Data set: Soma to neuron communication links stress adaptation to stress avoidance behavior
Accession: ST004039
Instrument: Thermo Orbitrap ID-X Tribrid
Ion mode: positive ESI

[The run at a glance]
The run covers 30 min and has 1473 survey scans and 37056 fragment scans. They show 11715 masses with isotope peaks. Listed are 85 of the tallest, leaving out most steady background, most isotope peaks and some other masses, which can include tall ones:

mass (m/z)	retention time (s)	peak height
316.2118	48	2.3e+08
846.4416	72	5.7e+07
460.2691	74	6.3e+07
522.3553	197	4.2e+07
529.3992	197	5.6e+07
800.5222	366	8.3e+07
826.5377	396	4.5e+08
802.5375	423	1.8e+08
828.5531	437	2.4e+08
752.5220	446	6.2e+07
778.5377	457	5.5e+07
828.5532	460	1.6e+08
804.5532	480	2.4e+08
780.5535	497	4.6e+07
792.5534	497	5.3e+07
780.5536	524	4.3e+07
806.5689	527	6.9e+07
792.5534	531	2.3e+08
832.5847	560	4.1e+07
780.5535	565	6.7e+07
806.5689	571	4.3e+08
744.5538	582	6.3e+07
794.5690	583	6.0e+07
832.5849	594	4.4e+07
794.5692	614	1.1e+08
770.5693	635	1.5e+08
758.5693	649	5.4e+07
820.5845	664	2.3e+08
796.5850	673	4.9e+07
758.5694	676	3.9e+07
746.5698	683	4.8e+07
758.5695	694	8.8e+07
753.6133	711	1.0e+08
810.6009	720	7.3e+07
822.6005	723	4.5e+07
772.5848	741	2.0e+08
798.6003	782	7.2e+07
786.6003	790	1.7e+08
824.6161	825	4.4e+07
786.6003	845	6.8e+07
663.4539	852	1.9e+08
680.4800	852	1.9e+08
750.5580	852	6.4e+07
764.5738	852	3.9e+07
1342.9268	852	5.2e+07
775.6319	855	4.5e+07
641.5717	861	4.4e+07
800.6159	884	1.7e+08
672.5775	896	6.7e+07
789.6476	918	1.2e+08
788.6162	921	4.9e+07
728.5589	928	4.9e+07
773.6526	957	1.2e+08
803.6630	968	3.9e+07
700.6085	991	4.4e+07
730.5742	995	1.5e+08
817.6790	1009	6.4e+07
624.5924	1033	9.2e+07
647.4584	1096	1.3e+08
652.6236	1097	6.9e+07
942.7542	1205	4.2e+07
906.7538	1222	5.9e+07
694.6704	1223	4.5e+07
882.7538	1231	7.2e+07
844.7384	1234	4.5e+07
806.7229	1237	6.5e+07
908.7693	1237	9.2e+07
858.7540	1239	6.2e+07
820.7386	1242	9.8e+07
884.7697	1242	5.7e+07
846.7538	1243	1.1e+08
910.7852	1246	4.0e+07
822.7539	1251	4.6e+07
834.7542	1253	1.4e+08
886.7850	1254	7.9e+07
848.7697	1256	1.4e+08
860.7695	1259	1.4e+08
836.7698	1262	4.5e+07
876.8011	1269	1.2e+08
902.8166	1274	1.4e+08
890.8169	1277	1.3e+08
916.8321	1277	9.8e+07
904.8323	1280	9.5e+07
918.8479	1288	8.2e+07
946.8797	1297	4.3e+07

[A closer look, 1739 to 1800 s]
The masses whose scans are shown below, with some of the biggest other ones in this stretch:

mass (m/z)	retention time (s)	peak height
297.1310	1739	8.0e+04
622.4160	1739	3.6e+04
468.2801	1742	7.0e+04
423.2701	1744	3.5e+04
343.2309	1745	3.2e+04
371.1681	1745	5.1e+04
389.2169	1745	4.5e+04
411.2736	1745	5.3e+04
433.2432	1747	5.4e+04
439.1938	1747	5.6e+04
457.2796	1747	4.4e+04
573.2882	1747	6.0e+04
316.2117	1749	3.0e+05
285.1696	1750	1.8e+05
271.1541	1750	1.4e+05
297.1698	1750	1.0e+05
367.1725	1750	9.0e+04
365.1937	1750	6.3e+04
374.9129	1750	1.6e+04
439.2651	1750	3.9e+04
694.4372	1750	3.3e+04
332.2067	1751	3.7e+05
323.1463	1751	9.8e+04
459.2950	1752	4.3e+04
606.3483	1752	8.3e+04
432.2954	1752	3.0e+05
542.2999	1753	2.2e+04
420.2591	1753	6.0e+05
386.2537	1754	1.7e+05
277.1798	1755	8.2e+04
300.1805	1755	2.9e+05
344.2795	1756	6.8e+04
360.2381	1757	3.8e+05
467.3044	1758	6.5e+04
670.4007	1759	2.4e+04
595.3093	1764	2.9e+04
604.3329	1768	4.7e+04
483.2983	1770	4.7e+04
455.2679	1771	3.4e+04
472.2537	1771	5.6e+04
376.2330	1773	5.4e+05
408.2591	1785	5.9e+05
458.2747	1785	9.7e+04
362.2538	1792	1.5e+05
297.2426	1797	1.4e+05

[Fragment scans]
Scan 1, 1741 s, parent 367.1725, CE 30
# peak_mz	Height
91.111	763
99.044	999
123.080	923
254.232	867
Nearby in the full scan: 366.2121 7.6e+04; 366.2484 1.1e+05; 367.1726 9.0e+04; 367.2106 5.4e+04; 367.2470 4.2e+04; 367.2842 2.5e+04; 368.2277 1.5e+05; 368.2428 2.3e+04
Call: Ion C17H28NaO7+, likely [M+Na]+ of C17H28O7; structure open. Another ion of the same compound would help confirm this. The spectrum may be mixed.
Peaks: m/z 99.044 C5H7O2+ | m/z 123.080 C8H11O+

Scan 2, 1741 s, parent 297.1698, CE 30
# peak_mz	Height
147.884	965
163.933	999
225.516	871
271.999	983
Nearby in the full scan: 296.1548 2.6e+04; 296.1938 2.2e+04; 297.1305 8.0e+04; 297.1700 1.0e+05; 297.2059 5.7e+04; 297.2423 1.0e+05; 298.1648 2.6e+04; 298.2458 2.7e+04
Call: Tentative composition C16H25O5+. This scan alone may not settle the call. Some main peaks are unassigned, so the spectrum may be mixed. The spectrum may be mixed.

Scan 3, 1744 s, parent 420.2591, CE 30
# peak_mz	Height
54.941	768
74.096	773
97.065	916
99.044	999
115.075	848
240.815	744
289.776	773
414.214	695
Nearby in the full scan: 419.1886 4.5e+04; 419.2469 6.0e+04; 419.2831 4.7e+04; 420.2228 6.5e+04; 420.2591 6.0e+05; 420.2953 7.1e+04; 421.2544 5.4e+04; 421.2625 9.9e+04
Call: Tentative composition C20H38NO8+. This scan alone may not settle the call.
Peaks: m/z 97.065 C6H9O+ | m/z 99.044 C5H7O2+ | m/z 115.075 C6H11O2+

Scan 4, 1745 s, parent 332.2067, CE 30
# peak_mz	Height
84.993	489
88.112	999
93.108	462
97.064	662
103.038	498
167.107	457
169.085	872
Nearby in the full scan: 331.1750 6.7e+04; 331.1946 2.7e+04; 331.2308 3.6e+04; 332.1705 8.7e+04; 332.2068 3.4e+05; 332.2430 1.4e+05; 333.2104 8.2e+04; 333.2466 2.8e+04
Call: Tentative composition C16H30NO6+. This scan alone may not settle the call.
Peaks: m/z 88.112 C5H14N+ | m/z 97.064 C6H9O+ | m/z 167.107 C10H15O2+ | m/z 169.085 C9H13O3+

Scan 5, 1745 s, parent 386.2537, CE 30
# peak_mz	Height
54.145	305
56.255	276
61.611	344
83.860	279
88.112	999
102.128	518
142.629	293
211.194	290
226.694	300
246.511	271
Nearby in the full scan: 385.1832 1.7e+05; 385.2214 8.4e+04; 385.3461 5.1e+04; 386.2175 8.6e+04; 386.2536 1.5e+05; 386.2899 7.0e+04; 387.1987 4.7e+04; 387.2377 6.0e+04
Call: Tentative composition C20H36NO6+. Some main peaks are unassigned, so the spectrum may be mixed. The spectrum may be mixed.

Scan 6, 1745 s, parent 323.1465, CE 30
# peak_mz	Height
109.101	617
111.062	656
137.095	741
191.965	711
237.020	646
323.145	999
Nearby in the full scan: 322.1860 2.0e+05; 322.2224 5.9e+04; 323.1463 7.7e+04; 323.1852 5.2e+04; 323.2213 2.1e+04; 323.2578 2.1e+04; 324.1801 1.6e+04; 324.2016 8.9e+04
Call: Tentative composition C15H24NaO6+. Another ion of the same compound would help confirm this. The spectrum may be mixed.

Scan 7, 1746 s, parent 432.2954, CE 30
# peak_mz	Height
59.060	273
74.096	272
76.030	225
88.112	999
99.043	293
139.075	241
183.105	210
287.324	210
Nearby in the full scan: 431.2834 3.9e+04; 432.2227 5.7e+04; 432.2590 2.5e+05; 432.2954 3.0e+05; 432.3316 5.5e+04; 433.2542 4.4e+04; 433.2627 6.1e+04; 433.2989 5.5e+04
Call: Low-mass fragments fit 88.112 C5H14N+, 74.096 C4H12N+, 59.060 C2H7N2+. The spectrum may be mixed.

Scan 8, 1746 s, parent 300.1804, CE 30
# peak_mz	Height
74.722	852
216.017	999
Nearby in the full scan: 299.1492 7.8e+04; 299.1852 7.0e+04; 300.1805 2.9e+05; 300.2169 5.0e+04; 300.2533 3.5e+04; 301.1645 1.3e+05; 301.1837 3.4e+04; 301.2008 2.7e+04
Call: Tentative composition C15H26NO5+. This scan alone may not settle the call. Some main peaks are unassigned, so the spectrum may be mixed.

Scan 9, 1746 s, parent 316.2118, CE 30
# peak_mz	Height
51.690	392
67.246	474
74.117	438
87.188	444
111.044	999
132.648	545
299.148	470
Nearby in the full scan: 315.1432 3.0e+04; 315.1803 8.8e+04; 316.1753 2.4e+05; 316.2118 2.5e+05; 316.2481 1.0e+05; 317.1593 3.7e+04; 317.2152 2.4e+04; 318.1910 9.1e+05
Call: The ion is C16H30NO5+. This scan alone may not settle the call. Some main peaks are unassigned, so the spectrum may be mixed. The spectrum may be mixed.

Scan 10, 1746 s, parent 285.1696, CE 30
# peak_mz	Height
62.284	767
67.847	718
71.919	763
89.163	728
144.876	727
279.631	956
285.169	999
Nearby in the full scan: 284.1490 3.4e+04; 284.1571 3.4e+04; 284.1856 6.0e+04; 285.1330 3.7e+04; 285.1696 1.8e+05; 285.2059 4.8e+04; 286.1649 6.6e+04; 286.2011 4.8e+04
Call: Tentative composition C15H25O5+. Another ion of the same compound would help confirm this. Some main peaks are unassigned, so the spectrum may be mixed.

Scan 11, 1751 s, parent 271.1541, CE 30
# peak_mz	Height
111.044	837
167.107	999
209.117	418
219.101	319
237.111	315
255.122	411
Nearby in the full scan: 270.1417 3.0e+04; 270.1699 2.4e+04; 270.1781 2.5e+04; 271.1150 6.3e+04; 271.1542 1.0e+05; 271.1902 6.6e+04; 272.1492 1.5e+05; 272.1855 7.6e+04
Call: The ion is C14H23O5+. Another ion of the same compound would help confirm this.
Peaks: m/z 111.044 C6H7O2+ | m/z 167.107 C10H15O2+ | m/z 209.117 C12H17O3+ | m/z 219.101 C13H15O3+ | m/z 237.111 C13H17O4+ | m/z 255.122 C13H19O5+

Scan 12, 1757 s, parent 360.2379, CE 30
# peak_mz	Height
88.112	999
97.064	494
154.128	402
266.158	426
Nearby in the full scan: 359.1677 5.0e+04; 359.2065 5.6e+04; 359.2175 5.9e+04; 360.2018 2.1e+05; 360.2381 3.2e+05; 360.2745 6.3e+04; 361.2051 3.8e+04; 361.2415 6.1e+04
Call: The ion is C18H34NO6+.
Peaks: m/z 88.112 C5H14N+ | m/z 97.064 C6H9O+

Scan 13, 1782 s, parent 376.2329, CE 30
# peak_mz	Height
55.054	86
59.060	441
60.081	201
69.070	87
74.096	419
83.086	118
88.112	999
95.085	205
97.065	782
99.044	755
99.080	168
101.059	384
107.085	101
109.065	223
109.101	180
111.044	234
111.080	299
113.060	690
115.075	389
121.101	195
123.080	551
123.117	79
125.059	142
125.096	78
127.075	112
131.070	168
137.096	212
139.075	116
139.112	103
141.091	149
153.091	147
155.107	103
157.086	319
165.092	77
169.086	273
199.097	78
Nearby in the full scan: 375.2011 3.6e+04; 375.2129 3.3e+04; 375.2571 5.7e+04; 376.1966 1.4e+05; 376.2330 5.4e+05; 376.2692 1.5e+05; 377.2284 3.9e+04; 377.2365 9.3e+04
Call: Tentative composition C18H34NO7+.
Peaks: m/z 55.054 C4H7+ | m/z 69.070 C5H9+ | m/z 83.086 C6H11+ | m/z 95.085 C7H11+ | m/z 97.065 C6H9O+ | m/z 99.044 C5H7O2+ | m/z 99.080 C6H11O+ | m/z 101.059 C5H9O2+ | m/z 107.085 C8H11+ | m/z 109.065 C7H9O+ | m/z 109.101 C8H13+ | m/z 111.044 C6H7O2+ | m/z 111.080 C7H11O+ | m/z 113.060 C6H9O2+ | m/z 115.075 C6H11O2+ | m/z 121.101 C9H13+ | m/z 123.080 C8H11O+ | m/z 123.117 C9H15+ | m/z 125.059 C7H9O2+ | m/z 125.096 C8H13O+ | m/z 127.075 C7H11O2+ | m/z 131.070 C6H11O3+ | m/z 137.096 C9H13O+ | m/z 139.075 C8H11O2+ | m/z 139.112 C9H15O+ | m/z 141.091 C8H13O2+ | m/z 153.091 C9H13O2+ | m/z 155.107 C9H15O2+ | m/z 157.086 C8H13O3+ | m/z 169.086 C9H13O3+ | m/z 199.097 C10H15O4+

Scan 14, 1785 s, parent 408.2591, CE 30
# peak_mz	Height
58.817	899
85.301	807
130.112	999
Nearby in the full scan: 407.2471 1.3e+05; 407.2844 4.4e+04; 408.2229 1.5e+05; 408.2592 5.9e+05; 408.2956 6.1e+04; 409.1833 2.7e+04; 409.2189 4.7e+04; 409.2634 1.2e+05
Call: Tentative composition C19H38NO8+. Another ion of the same compound would help confirm this. Some main peaks are unassigned, so the spectrum may be mixed.

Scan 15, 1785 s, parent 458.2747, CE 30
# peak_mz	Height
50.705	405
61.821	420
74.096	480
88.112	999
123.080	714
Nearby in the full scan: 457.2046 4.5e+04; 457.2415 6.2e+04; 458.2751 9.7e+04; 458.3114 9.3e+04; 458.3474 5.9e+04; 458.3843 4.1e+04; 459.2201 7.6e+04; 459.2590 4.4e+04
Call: Tentative composition C23H40NO8+. The spectrum may be mixed.
Peaks: m/z 74.096 C4H12N+ | m/z 88.112 C5H14N+ | m/z 123.080 C8H11O+

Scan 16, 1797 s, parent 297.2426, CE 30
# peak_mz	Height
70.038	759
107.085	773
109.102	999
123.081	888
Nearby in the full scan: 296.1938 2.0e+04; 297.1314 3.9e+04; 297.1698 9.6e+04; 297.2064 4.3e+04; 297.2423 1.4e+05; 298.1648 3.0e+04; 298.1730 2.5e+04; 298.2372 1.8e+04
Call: The ion is C18H33O3+.
Peaks: m/z 107.085 C8H11+ | m/z 109.102 C8H13+ | m/z 123.081 C8H11O+
Structure candidates for C18H32O3 [M+H]+, most likely first: CCOC(=O)C=C(C)C=CCC(C)CCCC(C)(C)OC: 5% | CCOC1(C(=O)C2CC(C)(C)OC2(C)C)CCC(C)CC1: 5% | COC1(C(=O)C2CC(C)(C)OC2(C)C)CCC(C)(C)CC1: 3% | not listed: 87%

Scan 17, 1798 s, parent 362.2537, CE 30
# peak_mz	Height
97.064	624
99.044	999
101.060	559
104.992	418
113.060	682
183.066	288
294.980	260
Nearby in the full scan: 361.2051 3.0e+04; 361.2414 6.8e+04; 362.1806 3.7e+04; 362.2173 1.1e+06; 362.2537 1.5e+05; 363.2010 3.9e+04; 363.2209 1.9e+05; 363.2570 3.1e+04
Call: The ion is C18H36NO6+.
Peaks: m/z 97.064 C6H9O+ | m/z 99.044 C5H7O2+ | m/z 101.060 C5H9O2+ | m/z 113.060 C6H9O2+

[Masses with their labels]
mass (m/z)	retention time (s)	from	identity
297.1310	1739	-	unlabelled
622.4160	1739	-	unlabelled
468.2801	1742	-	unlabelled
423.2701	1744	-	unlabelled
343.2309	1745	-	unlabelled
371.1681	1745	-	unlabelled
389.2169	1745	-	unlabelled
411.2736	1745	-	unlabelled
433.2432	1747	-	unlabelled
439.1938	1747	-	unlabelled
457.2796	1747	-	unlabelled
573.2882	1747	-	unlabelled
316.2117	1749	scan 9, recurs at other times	probably C16H30NO5+ (the spectrum may be mixed) (perhaps background, or a peak's tail)
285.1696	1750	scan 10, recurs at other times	tentatively C15H25O5+ (the spectrum may be mixed) (perhaps background, or a peak's tail)
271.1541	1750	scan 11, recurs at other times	probably C14H23O5+ (perhaps background, or a peak's tail)
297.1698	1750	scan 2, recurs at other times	tentatively C16H25O5+ (the spectrum may be mixed) (perhaps background, or a peak's tail)
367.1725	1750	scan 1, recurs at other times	probably C17H28O7 [M+Na]+ (the spectrum may be mixed) (perhaps background, or a peak's tail)
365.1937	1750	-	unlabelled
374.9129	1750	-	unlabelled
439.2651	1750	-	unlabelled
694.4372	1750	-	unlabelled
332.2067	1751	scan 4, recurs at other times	tentatively C16H30NO6+ (perhaps background, or a peak's tail)
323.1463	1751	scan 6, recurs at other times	tentatively C15H24NaO6+ (the spectrum may be mixed) (perhaps background, or a peak's tail)
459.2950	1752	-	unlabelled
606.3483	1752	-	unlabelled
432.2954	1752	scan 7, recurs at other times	unlabelled (perhaps background, or a peak's tail)
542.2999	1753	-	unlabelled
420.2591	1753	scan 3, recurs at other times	tentatively C20H38NO8+ (perhaps background, or a peak's tail)
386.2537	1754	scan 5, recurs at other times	tentatively C20H36NO6+ (the spectrum may be mixed) (perhaps background, or a peak's tail)
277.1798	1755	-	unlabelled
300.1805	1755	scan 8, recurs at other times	tentatively C15H26NO5+ (the spectrum may be mixed) (perhaps background, or a peak's tail)
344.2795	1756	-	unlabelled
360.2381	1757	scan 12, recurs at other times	C18H34NO6+ (perhaps background, or a peak's tail)
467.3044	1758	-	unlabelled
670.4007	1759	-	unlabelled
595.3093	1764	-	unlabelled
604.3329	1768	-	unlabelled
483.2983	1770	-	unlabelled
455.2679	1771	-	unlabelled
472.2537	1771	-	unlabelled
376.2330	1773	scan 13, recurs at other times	tentatively C18H34NO7+ (perhaps background, or a peak's tail)
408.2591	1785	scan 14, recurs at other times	tentatively C19H38NO8+ (the spectrum may be mixed) (perhaps background, or a peak's tail)
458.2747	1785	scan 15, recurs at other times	tentatively C23H40NO8+ (the spectrum may be mixed) (perhaps background, or a peak's tail)
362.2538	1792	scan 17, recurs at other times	C18H36NO6+ (perhaps background, or a peak's tail)
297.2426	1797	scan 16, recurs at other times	C18H33O3+ (perhaps background, or a peak's tail)